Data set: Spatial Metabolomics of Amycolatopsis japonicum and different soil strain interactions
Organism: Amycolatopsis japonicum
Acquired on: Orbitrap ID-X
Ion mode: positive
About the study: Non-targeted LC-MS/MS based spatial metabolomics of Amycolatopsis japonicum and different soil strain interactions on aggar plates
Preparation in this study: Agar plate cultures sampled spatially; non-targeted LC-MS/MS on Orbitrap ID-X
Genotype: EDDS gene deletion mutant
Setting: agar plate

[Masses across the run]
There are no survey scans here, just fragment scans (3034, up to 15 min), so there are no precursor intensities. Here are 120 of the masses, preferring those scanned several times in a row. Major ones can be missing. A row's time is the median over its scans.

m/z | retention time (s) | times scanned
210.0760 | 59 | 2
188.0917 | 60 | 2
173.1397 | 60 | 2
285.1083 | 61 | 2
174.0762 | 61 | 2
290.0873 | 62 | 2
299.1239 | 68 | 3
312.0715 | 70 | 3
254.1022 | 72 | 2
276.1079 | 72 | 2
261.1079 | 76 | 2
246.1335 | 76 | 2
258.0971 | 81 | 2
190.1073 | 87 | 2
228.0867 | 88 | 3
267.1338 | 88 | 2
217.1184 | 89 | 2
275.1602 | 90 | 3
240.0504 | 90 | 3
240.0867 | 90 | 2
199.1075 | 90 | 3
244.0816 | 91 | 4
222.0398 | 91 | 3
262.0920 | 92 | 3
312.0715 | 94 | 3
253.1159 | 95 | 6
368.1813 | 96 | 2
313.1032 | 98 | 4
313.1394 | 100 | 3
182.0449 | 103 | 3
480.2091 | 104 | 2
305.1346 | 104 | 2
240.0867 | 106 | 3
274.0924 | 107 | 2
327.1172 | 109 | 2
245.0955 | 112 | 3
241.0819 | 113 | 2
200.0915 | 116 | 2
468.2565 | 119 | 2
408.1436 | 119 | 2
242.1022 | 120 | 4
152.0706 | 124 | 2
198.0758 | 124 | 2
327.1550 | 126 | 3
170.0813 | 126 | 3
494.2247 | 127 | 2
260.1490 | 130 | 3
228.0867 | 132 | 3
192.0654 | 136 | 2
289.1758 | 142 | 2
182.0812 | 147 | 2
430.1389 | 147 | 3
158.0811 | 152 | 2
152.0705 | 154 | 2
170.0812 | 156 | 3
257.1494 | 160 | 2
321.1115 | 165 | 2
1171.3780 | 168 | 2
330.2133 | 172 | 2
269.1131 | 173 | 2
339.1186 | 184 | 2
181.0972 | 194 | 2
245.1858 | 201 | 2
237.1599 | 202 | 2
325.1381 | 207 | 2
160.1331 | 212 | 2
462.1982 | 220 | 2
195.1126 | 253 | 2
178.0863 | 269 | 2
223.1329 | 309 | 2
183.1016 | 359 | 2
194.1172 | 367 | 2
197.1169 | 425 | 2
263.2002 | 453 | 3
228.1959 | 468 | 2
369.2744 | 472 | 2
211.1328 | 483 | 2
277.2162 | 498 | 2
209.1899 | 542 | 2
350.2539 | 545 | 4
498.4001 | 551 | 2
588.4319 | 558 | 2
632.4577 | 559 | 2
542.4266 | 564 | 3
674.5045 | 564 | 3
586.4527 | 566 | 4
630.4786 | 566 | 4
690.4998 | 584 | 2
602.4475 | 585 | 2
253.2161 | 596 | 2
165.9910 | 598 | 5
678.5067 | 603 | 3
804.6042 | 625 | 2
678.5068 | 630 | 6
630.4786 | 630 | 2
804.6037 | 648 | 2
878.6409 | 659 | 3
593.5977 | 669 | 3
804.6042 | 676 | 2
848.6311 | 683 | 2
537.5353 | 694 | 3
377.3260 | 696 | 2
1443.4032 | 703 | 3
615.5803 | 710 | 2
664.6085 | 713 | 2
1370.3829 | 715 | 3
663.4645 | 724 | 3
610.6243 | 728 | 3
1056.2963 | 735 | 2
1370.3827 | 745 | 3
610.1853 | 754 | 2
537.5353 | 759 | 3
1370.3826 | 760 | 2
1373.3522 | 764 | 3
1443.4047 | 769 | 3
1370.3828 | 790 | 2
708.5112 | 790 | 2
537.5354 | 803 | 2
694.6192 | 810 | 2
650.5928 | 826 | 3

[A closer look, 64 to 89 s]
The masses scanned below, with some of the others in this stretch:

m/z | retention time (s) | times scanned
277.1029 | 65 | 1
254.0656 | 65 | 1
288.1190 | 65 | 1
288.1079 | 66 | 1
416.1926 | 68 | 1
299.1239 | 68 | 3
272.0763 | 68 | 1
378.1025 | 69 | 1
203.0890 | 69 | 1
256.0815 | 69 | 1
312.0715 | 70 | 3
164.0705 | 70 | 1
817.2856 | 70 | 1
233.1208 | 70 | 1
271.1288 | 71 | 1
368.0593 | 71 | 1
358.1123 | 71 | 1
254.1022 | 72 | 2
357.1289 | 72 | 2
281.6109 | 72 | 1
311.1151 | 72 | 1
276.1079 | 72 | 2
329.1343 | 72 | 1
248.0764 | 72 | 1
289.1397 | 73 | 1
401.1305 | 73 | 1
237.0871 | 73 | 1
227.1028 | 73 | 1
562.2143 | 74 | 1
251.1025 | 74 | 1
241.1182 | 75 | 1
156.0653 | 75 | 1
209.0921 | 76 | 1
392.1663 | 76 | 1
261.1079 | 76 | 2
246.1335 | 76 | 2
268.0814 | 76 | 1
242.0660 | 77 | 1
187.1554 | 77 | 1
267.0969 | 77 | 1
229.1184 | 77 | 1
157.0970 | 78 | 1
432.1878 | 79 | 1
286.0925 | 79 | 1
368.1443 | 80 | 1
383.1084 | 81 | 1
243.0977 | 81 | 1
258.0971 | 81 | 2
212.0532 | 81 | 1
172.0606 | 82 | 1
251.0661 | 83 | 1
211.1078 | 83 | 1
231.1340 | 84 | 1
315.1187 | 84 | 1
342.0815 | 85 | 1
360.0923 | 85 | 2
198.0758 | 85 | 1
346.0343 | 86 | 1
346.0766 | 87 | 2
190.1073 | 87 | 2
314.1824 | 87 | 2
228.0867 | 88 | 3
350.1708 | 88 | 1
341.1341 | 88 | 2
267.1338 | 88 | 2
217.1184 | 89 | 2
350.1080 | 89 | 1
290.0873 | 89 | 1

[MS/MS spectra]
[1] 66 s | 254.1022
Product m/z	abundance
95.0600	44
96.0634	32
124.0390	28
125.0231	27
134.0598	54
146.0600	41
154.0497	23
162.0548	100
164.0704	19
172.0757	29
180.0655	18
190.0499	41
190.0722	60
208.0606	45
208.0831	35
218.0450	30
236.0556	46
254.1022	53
Best ion formula, uncertain: C12H16NO5+. (p = 0.86).
Peaks:
  m/z 254.1022 C12H16NO5+ (precursor)
  m/z 208.0606 C10H10NO4+ (loss of C2H6O)
  m/z 190.0499 C10H8NO3+
  m/z 180.0655 C9H10NO3+ (loss of C3H6O2)
  m/z 172.0757 C11H10NO+
  m/z 164.0704 C9H10NO2+ (loss of C3H6O3)
  m/z 162.0548 C9H8NO2+ (loss of C3H8O3)
  m/z 154.0497 C7H8NO3+ (loss of C5H8O2)
  m/z 146.0600 C9H8NO+ (loss of C3H8O4)
  m/z 134.0598 C8H8NO+ (loss of C4H8O4)
  m/z 125.0231 C6H5O3+ (loss of C6H11NO2)
  m/z 124.0390 C6H6NO2+ (loss of C6H10O3)

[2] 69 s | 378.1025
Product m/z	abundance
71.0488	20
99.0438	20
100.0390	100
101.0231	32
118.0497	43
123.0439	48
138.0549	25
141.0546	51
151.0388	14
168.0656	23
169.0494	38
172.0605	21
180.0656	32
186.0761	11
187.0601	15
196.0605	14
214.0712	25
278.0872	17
Best ion formula, uncertain: C14H20NO11+. (p = 0.59).
Peaks:
  m/z 278.0872 C10H16NO8+ (loss of C4H4O3)
  m/z 214.0712 C9H12NO5+ (loss of C5H8O6)
  m/z 196.0605 C9H10NO4+ (loss of C5H10O7)
  m/z 187.0601 C8H11O5+ (loss of C6H9NO6)
  m/z 186.0761 C8H12NO4+ (loss of C6H8O7)
  m/z 180.0656 C9H10NO3+ (loss of C5H10O8)
  m/z 172.0605 C7H10NO4+
  m/z 169.0494 C8H9O4+
  m/z 168.0656 C8H10NO3+
  m/z 151.0388 C8H7O3+
  m/z 141.0546 C7H9O3+
  m/z 138.0549 C7H8NO2+
  m/z 123.0439 C7H7O2+
  m/z 118.0497 C4H8NO3+
  m/z 101.0231 C4H5O3+
  m/z 100.0390 C4H6NO2+
  m/z 99.0438 C5H7O2+
  m/z 71.0488 C4H7O+

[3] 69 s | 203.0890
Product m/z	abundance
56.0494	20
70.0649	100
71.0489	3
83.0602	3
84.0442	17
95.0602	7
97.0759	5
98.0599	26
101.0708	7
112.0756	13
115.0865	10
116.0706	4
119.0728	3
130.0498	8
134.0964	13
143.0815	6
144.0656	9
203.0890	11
By mass alone: 144.0656 C6H10NO3+, 143.0815 C6H11N2O2+, 130.0498 C5H8NO3+, 112.0756 C6H10NO+, 101.0708 C4H9N2O+, 98.0599 C5H8NO+, 95.0602 C5H7N2+, 84.0442 C4H6NO+, 70.0649 C4H8N+, 56.0494 C3H6N+. No confident formula. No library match.

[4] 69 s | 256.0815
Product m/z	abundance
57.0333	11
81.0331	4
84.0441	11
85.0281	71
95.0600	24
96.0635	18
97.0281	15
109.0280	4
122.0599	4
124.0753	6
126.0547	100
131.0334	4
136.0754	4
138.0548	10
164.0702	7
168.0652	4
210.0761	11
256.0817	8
Ion formula C11H14NO6+; adduct and structure open. (p = 0.99).
Peaks:
  m/z 256.0817 C11H14NO6+ (precursor)
  m/z 210.0761 C10H12NO4+ (loss of CH2O2)
  m/z 164.0702 C9H10NO2+ (loss of C2H4O4)
  m/z 138.0548 C7H8NO2+ (loss of C4H6O4)
  m/z 136.0754 C8H10NO+ (loss of C3H4O5)
  m/z 131.0334 C5H7O4+ (loss of C6H7NO2)
  m/z 126.0547 C6H8NO2+ (loss of C5H6O4)
  m/z 124.0753 C7H10NO+ (loss of C4H4O5)
  m/z 122.0599 C7H8NO+ (loss of C4H6O5)
  m/z 109.0280 C6H5O2+ (loss of C5H9NO4)
  m/z 97.0281 C5H5O2+ (loss of C6H9NO4)
  m/z 85.0281 C4H5O2+ (loss of C7H9NO4)
  m/z 84.0441 C4H6NO+ (loss of C7H8O5)
  m/z 57.0333 C3H5O+ (loss of C8H9NO5)

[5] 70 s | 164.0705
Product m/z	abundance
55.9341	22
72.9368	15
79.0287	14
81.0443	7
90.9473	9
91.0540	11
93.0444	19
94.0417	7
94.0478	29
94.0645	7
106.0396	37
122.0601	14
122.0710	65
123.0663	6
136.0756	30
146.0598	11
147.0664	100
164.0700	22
Best ion formula, uncertain: C9H10NO2+.

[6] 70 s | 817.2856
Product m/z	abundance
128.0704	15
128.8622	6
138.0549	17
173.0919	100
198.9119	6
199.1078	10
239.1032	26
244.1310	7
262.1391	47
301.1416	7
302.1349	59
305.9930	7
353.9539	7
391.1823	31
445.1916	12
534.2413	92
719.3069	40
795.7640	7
Losses from the precursor: H3PO4 to 719.3069. By mass alone: 173.0919 C7H13N2O3+, 138.0549 C7H8NO2+, 128.0704 C6H10NO2+. No confident formula. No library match.

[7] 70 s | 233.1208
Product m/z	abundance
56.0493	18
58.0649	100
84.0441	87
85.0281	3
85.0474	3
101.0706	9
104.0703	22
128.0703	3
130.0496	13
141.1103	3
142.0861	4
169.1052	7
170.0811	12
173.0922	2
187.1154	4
Best ion formula, uncertain: C10H18NO5+. What was isolated is the M+1 isotope of that ion. (p = 0.80)

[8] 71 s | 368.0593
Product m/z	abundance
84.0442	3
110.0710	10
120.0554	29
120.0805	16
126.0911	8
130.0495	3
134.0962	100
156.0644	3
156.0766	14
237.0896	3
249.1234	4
Best ion formula, uncertain: C13H15NNaO10+. This ion alone may not settle the call. (p = 0.67).
Peaks:
  m/z 134.0962 C9H12N+
  m/z 126.0911 C7H12NO+
  m/z 120.0805 C8H10N+

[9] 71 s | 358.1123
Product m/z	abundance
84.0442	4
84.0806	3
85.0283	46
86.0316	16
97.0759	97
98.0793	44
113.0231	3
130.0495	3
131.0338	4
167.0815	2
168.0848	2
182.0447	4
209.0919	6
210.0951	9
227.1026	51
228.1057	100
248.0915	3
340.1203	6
By mass alone: 97.0759 C5H9N2+, 85.0283 C4H5O2+. No confident formula. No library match.

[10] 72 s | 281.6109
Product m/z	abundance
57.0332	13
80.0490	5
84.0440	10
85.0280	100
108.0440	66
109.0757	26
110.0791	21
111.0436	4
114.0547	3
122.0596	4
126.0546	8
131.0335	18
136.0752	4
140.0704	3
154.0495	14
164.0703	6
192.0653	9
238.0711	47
By mass alone: 57.0332 C3H5O+. No confident formula. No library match.

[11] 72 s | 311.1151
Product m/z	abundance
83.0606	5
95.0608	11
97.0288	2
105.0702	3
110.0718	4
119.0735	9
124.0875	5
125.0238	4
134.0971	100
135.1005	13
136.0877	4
By mass alone: 95.0608 C5H7N2+, 83.0606 C4H7N2+. No confident formula. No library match.

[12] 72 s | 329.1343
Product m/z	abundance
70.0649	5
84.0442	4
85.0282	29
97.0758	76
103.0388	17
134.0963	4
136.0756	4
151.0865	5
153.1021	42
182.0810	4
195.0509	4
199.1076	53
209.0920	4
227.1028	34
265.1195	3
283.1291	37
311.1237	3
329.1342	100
Ion formula C14H21N2O7+; adduct and structure open. (p = 0.98).
Peaks:
  m/z 329.1342 C14H21N2O7+ (precursor)
  m/z 283.1291 C13H19N2O5+ (loss of CH2O2)
  m/z 227.1028 C10H15N2O4+ (loss of C4H6O3)
  m/z 209.0920 C10H13N2O3+ (loss of C4H8O4)
  m/z 199.1076 C9H15N2O3+ (loss of C5H6O4)
  m/z 182.0810 C9H12NO3+ (loss of C5H9NO4)
  m/z 153.1021 C8H13N2O+ (loss of C6H8O6)
  m/z 151.0865 C8H11N2O+ (loss of C6H10O6)
  m/z 136.0756 C8H10NO+ (loss of C6H11NO6)
  m/z 134.0963 C9H12N+ (loss of C5H9NO7)
  m/z 103.0388 C4H7O3+
  m/z 97.0758 C5H9N2+
  m/z 85.0282 C4H5O2+
  m/z 84.0442 C4H6NO+
  m/z 70.0649 C4H8N+

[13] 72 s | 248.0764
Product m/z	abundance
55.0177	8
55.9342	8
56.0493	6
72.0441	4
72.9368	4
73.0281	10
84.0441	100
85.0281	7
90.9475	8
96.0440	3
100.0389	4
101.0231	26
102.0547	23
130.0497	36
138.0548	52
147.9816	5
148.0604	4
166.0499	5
C9H14NO7+; most likely C9H13NO7 as [M+H]+. No structure assigned. (p = 0.98). Likely class: Carboxylic acids and derivatives.
Peaks:
  m/z 166.0499 C8H8NO3+
  m/z 148.0604 C5H10NO4+ (loss of C4H4O3)
  m/z 138.0548 C7H8NO2+ (loss of C2H6O5)
  m/z 130.0497 C5H8NO3+ (loss of C4H6O4)
  m/z 102.0547 C4H8NO2+ (loss of C5H6O5)
  m/z 101.0231 C4H5O3+ (loss of C5H9NO4)
  m/z 100.0389 C4H6NO2+ (loss of C5H8O5)
  m/z 85.0281 C4H5O2+ (loss of C5H9NO5)
  m/z 84.0441 C4H6NO+ (loss of C5H8O6)
  m/z 73.0281 C3H5O2+ (loss of C6H9NO5)
  m/z 56.0493 C3H6N+ (loss of C6H8O7)
  m/z 55.0177 C3H3O+ (loss of C6H11NO6)
Possible structures for C9H13NO7 [M+H]+ (probability):
  N(2)-Succinylglutamate, O=C(O)CCC(=O)NC(CCC(=O)O)C(=O)O: 49%
  not listed: 51%

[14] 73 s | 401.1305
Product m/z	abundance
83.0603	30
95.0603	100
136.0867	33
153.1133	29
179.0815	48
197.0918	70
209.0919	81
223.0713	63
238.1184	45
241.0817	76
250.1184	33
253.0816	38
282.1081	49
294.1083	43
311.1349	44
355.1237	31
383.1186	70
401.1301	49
The ion is best explained as C15H21N4O9+.
Peaks:
  m/z 401.1301 C15H21N4O9+ (precursor)
  m/z 383.1186 C15H19N4O8+ (loss of H2O)
  m/z 355.1237 C14H19N4O7+ (loss of CH2O2)
  m/z 311.1349 C13H19N4O5+ (loss of C2H2O4)
  m/z 294.1083 C13H16N3O5+ (loss of C2H5NO4)
  m/z 282.1081 C12H16N3O5+ (loss of C3H5NO4)
  m/z 253.0816 C11H13N2O5+ (loss of C4H8N2O4)
  m/z 250.1184 C12H16N3O3+ (loss of C3H5NO6)
  m/z 241.0817 C10H13N2O5+ (loss of C5H8N2O4)
  m/z 238.1184 C11H16N3O3+ (loss of C4H5NO6)
  m/z 223.0713 C10H11N2O4+ (loss of C5H10N2O5)
  m/z 209.0919 C10H13N2O3+ (loss of C5H8N2O6)
  m/z 197.0918 C9H13N2O3+
  m/z 179.0815 C9H11N2O2+
  m/z 153.1133 C7H13N4+
  m/z 136.0867 C7H10N3+
  m/z 95.0603 C5H7N2+
  m/z 83.0603 C4H7N2+

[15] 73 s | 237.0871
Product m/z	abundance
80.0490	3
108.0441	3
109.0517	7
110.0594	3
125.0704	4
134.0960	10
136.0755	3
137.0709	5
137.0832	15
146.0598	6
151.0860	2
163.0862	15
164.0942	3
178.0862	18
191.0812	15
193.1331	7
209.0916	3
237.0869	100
C11H13N2O4+; most likely C11H12N2O4 as [M+H]+. No structure assigned. (p = 0.84). Likely class: Carboxylic acids and derivatives.
Peaks:
  m/z 237.0869 C11H13N2O4+ (precursor)
  m/z 209.0916 C10H13N2O3+ (loss of CO)
  m/z 191.0812 C10H11N2O2+ (loss of CH2O2)
  m/z 178.0862 C10H12NO2+ (loss of CHNO2)
  m/z 164.0942 C9H12N2O+•
  m/z 163.0862 C9H11N2O+ (loss of C2H2O3)
  m/z 151.0860 C8H11N2O+ (loss of C3H2O3)
  m/z 146.0598 C9H8NO+ (loss of C2H5NO3)
  m/z 137.0832 C8H11NO+•
  m/z 137.0709 C7H9N2O+ (loss of C4H4O3)
  m/z 136.0755 C8H10NO+ (loss of C3H3NO3)
  m/z 134.0960 C9H12N+ (loss of C2HNO4)
  m/z 125.0704 C6H9N2O+ (loss of C5H4O3)
  m/z 110.0594 C6H8NO+ (loss of C5H5NO3)
  m/z 109.0517 C6H7NO+•
  m/z 108.0441 C6H6NO+ (loss of C5H7NO3)
  m/z 80.0490 C5H6N+ (loss of C6H7NO4)

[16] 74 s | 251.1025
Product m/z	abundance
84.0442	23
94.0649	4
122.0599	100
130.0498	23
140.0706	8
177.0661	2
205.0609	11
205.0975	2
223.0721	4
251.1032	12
Ion formula C12H15N2O4+; adduct and structure open. (p = 1.00).
Peaks:
  m/z 251.1032 C12H15N2O4+ (precursor)
  m/z 205.0609 C10H9N2O3+ (loss of C2H6O)
  m/z 140.0706 C7H10NO2+ (loss of C5H5NO2)
  m/z 130.0498 C5H8NO3+ (loss of C7H7NO)
  m/z 122.0599 C7H8NO+ (loss of C5H7NO3)
  m/z 84.0442 C4H6NO+ (loss of C8H9NO3)

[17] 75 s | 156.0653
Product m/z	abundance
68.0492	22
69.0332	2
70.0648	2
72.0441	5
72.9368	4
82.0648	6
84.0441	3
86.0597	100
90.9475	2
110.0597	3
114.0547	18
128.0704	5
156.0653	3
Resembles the [M+H-H2O]+ spectrum of 5-aminolevulinic acid (NCC(=O)CCC(=O)O, m/z 114.0550); the precursor differs by +C2H2O. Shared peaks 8, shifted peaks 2. Ion formula C7H10NO3+. Suggests an acetyl group added. Treat the relationship as a lead only.
Peaks:
  m/z 156.0653 C7H10NO3+ (precursor)
  m/z 128.0704 C6H10NO2+ (loss of CO)
  m/z 114.0547 C5H8NO2+ (loss of C2H2O)
  m/z 110.0597 C6H8NO+ (loss of CH2O2)
  m/z 86.0597 C4H8NO+ (loss of C3H2O2)
  m/z 84.0441 C4H6NO+ (loss of C3H4O2)
  m/z 72.0441 C3H6NO+ (loss of C4H4O2)
  m/z 69.0332 C4H5O+ (loss of C3H5NO2)
  m/z 68.0492 C4H6N+ (loss of C3H4O3)

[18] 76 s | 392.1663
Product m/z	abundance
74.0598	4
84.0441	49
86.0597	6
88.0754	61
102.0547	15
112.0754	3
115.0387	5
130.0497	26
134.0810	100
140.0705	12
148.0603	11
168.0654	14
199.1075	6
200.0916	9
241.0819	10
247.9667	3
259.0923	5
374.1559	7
C15H26N3O9+; most likely C15H25N3O9 as [M+H]+. No structure assigned. (p = 1.00). Likely class: Carboxylic acids and derivatives.
Peaks:
  m/z 374.1559 C15H24N3O8+ (loss of H2O)
  m/z 259.0923 C10H15N2O6+ (loss of C5H11NO3)
  m/z 241.0819 C10H13N2O5+ (loss of C5H13NO4)
  m/z 200.0916 C9H14NO4+ (loss of C6H12N2O5)
  m/z 199.1075 C9H15N2O3+ (loss of C6H11NO6)
  m/z 168.0654 C8H10NO3+
  m/z 148.0603 C5H10NO4+
  m/z 140.0705 C7H10NO2+
  m/z 134.0810 C5H12NO3+
  m/z 130.0497 C5H8NO3+
  m/z 115.0387 C5H7O3+
  m/z 102.0547 C4H8NO2+
  m/z 88.0754 C4H10NO+
  m/z 86.0597 C4H8NO+
  m/z 84.0441 C4H6NO+
  m/z 74.0598 C3H8NO+

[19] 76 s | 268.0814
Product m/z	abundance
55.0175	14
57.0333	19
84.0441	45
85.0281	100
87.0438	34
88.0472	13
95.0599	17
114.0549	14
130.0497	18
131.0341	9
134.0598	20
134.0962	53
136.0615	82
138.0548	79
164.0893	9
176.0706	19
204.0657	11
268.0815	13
Ion formula C12H14NO6+; adduct and structure open. (p = 0.91).
Peaks:
  m/z 268.0815 C12H14NO6+ (precursor)
  m/z 204.0657 C11H10NO3+ (loss of CH2O2 + H2O)
  m/z 176.0706 C10H10NO2+ (loss of C2H4O4)
  m/z 138.0548 C7H8NO2+ (loss of C5H6O4)
  m/z 134.0962 C9H12N+ (loss of C3H2O6)
  m/z 134.0598 C8H8NO+ (loss of C4H6O5)
  m/z 131.0341 C5H7O4+ (loss of C7H7NO2)
  m/z 130.0497 C5H8NO3+ (loss of C7H6O3)
  m/z 114.0549 C5H8NO2+ (loss of C7H6O4)
  m/z 87.0438 C4H7O2+ (loss of C8H7NO4)
  m/z 85.0281 C4H5O2+ (loss of C8H9NO4)
  m/z 84.0441 C4H6NO+ (loss of C8H8O5)
  m/z 57.0333 C3H5O+
  m/z 55.0175 C3H3O+

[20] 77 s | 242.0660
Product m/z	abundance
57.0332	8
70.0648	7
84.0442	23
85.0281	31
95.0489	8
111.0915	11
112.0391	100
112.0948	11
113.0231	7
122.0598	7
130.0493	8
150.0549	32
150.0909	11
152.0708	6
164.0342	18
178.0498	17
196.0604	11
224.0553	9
C10H12NO6+; most likely C10H11NO6 as [M+H]+. No structure assigned. (p = 0.84).
Peaks:
  m/z 224.0553 C10H10NO5+ (loss of H2O)
  m/z 196.0604 C9H10NO4+ (loss of CH2O2)
  m/z 178.0498 C9H8NO3+ (loss of CH2O2 + H2O)
  m/z 164.0342 C8H6NO3+ (loss of C2H6O3)
  m/z 152.0708 C8H10NO2+ (loss of C2H2O4)
  m/z 150.0549 C8H8NO2+ (loss of C2H4O4)
  m/z 130.0493 C5H8NO3+ (loss of C5H4O3)
  m/z 122.0598 C7H8NO+ (loss of C3H4O5)
  m/z 113.0231 C5H5O3+ (loss of C5H7NO3)
  m/z 112.0391 C5H6NO2+ (loss of C5H6O4)
  m/z 95.0489 C6H7O+ (loss of C4H5NO5)
  m/z 85.0281 C4H5O2+ (loss of C6H7NO4)
  m/z 84.0442 C4H6NO+ (loss of C6H6O5)
  m/z 70.0648 C4H8N+ (loss of C6H4O6)
  m/z 57.0332 C3H5O+ (loss of C7H7NO5)
Possible structures for C10H11NO6 [M+H]+ (probability):
  2-(3-methyl-2,5-dioxopyrrol-1-yl)pentanedioic acid, CC1=CC(=O)N(C(CCC(=O)O)C(=O)O)C1=O: 44%
  O=C1C=CN(C2OC(CO)C(O)C2=O)C(=O)C1 (in silico): 4%
  not listed: 52%

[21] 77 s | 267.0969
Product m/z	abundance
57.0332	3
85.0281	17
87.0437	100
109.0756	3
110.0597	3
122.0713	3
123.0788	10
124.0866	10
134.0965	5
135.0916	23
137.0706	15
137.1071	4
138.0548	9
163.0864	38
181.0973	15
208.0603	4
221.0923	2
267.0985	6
Best ion formula, uncertain: C12H15N2O5+. This ion alone may not settle the call. (p = 0.54).
Peaks:
  m/z 267.0985 C12H15N2O5+ (precursor)
  m/z 181.0973 C9H13N2O2+ (loss of C3H2O3)
  m/z 163.0864 C9H11N2O+ (loss of C3H4O4)
  m/z 138.0548 C7H8NO2+ (loss of C5H7NO3)
  m/z 137.1071 C8H13N2+ (loss of C4H2O5)
  m/z 137.0706 C7H9N2O+ (loss of C5H6O4)
  m/z 135.0916 C8H11N2+ (loss of C4H4O5)
  m/z 134.0965 C9H12N+ (loss of C3H3NO5)
  m/z 87.0437 C4H7O2+ (loss of C8H8N2O3)
  m/z 85.0281 C4H5O2+ (loss of C8H10N2O3)

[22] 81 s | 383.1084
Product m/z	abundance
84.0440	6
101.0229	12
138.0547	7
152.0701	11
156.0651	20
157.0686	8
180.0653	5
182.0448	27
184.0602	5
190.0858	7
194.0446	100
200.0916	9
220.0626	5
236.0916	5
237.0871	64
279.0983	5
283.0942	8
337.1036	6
Best ion formula, uncertain: C16H19N2O9+. This ion alone may not settle the call. (p = 0.74).
Peaks:
  m/z 237.0871 C11H13N2O4+ (loss of C5H6O5)
  m/z 236.0916 C12H14NO4+ (loss of C4H5NO5)
  m/z 200.0916 C9H14NO4+ (loss of C7H5NO5)
  m/z 194.0446 C9H8NO4+ (loss of C7H11NO5)
  m/z 190.0858 C11H12NO2+ (loss of C5H7NO7)
  m/z 184.0602 C8H10NO4+ (loss of C8H9NO5)
  m/z 182.0448 C8H8NO4+
  m/z 180.0653 C9H10NO3+
  m/z 156.0651 C7H10NO3+
  m/z 152.0701 C8H10NO2+
  m/z 138.0547 C7H8NO2+
  m/z 101.0229 C4H5O3+
  m/z 84.0440 C4H6NO+

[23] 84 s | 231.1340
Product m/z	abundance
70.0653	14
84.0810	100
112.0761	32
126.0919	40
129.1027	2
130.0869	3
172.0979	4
C10H19N2O4+; most likely C10H18N2O4 as [M+H]+. No structure assigned. (p = 0.98). Likely class: Carboxylic acids and derivatives.
Peaks:
  m/z 126.0919 C7H12NO+ (loss of C3H7NO3)
  m/z 112.0761 C6H10NO+ (loss of C4H9NO3)
  m/z 84.0810 C5H10N+ (loss of C5H9NO4)
  m/z 70.0653 C4H8N+ (loss of C6H11NO4)
Possible structures for C10H18N2O4 [M+H]+ (probability):
  N,N'-Diacetyl-lysine, CC(=O)NCCCCC(NC(C)=O)C(=O)O: 43%
  not listed: 57%

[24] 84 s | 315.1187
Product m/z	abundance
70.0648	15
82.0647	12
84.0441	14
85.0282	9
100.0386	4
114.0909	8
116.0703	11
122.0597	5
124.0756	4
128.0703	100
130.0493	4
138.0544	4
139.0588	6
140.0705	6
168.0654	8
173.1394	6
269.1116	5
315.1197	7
C13H19N2O7+; most likely C13H18N2O7 as [M+H]+. No structure assigned. (p = 0.81).
Peaks:
  m/z 315.1197 C13H19N2O7+ (precursor)
  m/z 269.1116 C12H17N2O5+ (loss of CH2O2)
  m/z 168.0654 C8H10NO3+ (loss of C5H9NO4)
  m/z 140.0705 C7H10NO2+ (loss of C6H9NO5)
  m/z 139.0588 C4H11O5+ (loss of C9H8N2O2)
  m/z 138.0544 C7H8NO2+ (loss of C6H11NO5)
  m/z 130.0493 C5H8NO3+ (loss of C8H11NO4)
  m/z 128.0703 C6H10NO2+ (loss of C7H9NO5)
  m/z 124.0756 C7H10NO+ (loss of C6H9NO6)
  m/z 122.0597 C7H8NO+ (loss of C6H11NO6)
  m/z 116.0703 C5H10NO2+ (loss of C8H9NO5)
  m/z 114.0909 C6H12NO+
  m/z 100.0386 C4H6NO2+
  m/z 85.0282 C4H5O2+
  m/z 84.0441 C4H6NO+
  m/z 82.0647 C5H8N+
  m/z 70.0648 C4H8N+

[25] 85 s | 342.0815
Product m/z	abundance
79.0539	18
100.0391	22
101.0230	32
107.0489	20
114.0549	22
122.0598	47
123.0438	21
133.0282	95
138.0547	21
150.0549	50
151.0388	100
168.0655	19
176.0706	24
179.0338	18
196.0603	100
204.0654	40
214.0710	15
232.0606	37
Best ion formula, uncertain: C14H16NO9+. (p = 0.78).
Peaks:
  m/z 232.0606 C12H10NO4+ (loss of C2H6O5)
  m/z 214.0710 C9H12NO5+ (loss of C5H4O4)
  m/z 204.0654 C11H10NO3+ (loss of C3H6O6)
  m/z 196.0603 C9H10NO4+ (loss of C5H6O5)
  m/z 179.0338 C9H7O4+ (loss of C5H9NO5)
  m/z 176.0706 C10H10NO2+ (loss of C4H6O7)
  m/z 168.0655 C8H10NO3+ (loss of C6H6O6)
  m/z 151.0388 C8H7O3+ (loss of C6H9NO6)
  m/z 150.0549 C8H8NO2+ (loss of C6H8O7)
  m/z 138.0547 C7H8NO2+
  m/z 133.0282 C8H5O2+
  m/z 123.0438 C7H7O2+
  m/z 122.0598 C7H8NO+
  m/z 114.0549 C5H8NO2+
  m/z 107.0489 C7H7O+
  m/z 101.0230 C4H5O3+
  m/z 100.0391 C4H6NO2+
  m/z 79.0539 C6H7+

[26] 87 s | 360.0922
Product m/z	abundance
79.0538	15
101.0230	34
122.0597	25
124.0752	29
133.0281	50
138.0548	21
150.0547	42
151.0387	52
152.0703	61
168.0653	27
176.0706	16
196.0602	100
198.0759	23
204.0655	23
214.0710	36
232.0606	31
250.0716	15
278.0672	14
Best ion formula, uncertain: C14H18NO10+. This ion alone may not settle the call. (p = 0.73).
Peaks:
  m/z 232.0606 C12H10NO4+
  m/z 214.0710 C9H12NO5+ (loss of C5H6O5)
  m/z 204.0655 C11H10NO3+ (loss of C3H8O7)
  m/z 198.0759 C9H12NO4+ (loss of C5H6O6)
  m/z 196.0602 C9H10NO4+ (loss of C5H8O6)
  m/z 176.0706 C10H10NO2+ (loss of C4H8O8)
  m/z 168.0653 C8H10NO3+ (loss of C6H8O7)
  m/z 152.0703 C8H10NO2+
  m/z 151.0387 C8H7O3+
  m/z 150.0547 C8H8NO2+
  m/z 138.0548 C7H8NO2+
  m/z 133.0281 C8H5O2+
  m/z 124.0752 C7H10NO+
  m/z 122.0597 C7H8NO+
  m/z 101.0230 C4H5O3+
  m/z 79.0538 C6H7+

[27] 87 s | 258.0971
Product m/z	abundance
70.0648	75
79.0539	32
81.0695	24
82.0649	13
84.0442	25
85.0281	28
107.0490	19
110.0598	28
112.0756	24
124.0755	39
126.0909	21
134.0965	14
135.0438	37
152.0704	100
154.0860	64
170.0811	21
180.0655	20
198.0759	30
C11H16NO6+; most likely C11H15NO6 as [M+H]+. No structure assigned. (p = 0.80). Likely class: Carboxylic acids and derivatives.
Peaks:
  m/z 198.0759 C9H12NO4+ (loss of C2H4O2)
  m/z 180.0655 C9H10NO3+ (loss of C2H6O3)
  m/z 170.0811 C8H12NO3+ (loss of C3H4O3)
  m/z 154.0860 C8H12NO2+ (loss of C3H4O4)
  m/z 152.0704 C8H10NO2+ (loss of C3H6O4)
  m/z 135.0438 C8H7O2+ (loss of C3H9NO4)
  m/z 134.0965 C9H12N+ (loss of C2H4O6)
  m/z 126.0909 C7H12NO+ (loss of C4H4O5)
  m/z 124.0755 C7H10NO+ (loss of C4H6O5)
  m/z 112.0756 C6H10NO+ (loss of C5H6O5)
  m/z 110.0598 C6H8NO+ (loss of C5H8O5)
  m/z 107.0490 C7H7O+ (loss of C4H9NO5)
  m/z 85.0281 C4H5O2+ (loss of C7H11NO4)
  m/z 84.0442 C4H6NO+ (loss of C7H10O5)
  m/z 82.0649 C5H8N+ (loss of C6H8O6)
  m/z 81.0695 C6H9+ (loss of C5H7NO6)
  m/z 79.0539 C6H7+ (loss of C5H9NO6)
  m/z 70.0648 C4H8N+ (loss of C7H8O6)

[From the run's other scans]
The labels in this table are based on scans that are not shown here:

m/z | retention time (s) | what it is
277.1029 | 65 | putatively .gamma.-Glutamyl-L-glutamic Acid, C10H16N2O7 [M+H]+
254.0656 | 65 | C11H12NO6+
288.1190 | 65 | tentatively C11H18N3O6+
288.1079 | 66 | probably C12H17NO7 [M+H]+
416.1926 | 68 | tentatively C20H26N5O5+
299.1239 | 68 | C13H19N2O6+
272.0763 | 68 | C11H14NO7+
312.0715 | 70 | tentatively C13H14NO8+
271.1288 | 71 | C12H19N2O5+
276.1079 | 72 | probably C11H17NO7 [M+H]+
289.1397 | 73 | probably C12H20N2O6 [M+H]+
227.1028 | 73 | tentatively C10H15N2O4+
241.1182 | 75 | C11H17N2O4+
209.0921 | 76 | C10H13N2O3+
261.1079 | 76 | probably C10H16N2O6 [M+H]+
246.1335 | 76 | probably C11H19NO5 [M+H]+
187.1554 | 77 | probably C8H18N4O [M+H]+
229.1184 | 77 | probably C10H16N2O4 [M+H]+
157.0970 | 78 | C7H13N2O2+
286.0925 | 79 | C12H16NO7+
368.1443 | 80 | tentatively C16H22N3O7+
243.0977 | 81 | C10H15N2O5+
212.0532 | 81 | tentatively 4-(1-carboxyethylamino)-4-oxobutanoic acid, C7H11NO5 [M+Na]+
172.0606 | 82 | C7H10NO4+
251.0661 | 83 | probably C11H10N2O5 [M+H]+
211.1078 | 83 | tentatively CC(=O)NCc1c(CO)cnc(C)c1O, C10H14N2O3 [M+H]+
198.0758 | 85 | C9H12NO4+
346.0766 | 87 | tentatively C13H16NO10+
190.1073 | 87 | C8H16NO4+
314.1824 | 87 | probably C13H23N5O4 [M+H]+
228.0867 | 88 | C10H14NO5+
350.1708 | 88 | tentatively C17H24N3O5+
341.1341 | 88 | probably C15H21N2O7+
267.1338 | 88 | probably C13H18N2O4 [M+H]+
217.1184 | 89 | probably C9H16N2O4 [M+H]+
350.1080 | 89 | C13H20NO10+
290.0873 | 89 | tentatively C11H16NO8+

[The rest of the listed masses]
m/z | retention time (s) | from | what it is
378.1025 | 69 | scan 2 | tentatively C14H20NO11+
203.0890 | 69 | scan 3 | unassigned
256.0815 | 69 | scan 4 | C11H14NO6+
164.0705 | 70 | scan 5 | tentatively C9H10NO2+
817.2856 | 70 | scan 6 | unassigned
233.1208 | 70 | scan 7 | perhaps an isotope peak of C10H18NO5+
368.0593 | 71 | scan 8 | tentatively C13H15NNaO10+
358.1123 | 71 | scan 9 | unassigned
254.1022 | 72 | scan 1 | tentatively C12H16NO5+
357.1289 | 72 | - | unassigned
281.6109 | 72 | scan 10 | unassigned
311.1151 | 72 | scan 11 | unassigned
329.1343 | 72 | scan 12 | C14H21N2O7+
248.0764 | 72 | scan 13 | probably C9H13NO7 [M+H]+
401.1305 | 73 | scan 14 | C15H21N4O9+
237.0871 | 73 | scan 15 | probably C11H12N2O4 [M+H]+
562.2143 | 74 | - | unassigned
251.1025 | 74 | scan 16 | C12H15N2O4+
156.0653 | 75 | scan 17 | C7H10NO3+
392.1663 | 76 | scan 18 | probably C15H25N3O9 [M+H]+
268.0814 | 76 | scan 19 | C12H14NO6+
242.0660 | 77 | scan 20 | probably C10H11NO6 [M+H]+
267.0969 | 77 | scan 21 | tentatively C12H15N2O5+
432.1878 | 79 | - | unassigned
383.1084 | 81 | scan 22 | tentatively C16H19N2O9+
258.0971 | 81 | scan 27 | probably C11H15NO6 [M+H]+
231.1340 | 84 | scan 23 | probably C10H18N2O4 [M+H]+
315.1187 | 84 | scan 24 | probably C13H18N2O7 [M+H]+
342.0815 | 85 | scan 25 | tentatively C14H16NO9+
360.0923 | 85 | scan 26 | tentatively C14H18NO10+
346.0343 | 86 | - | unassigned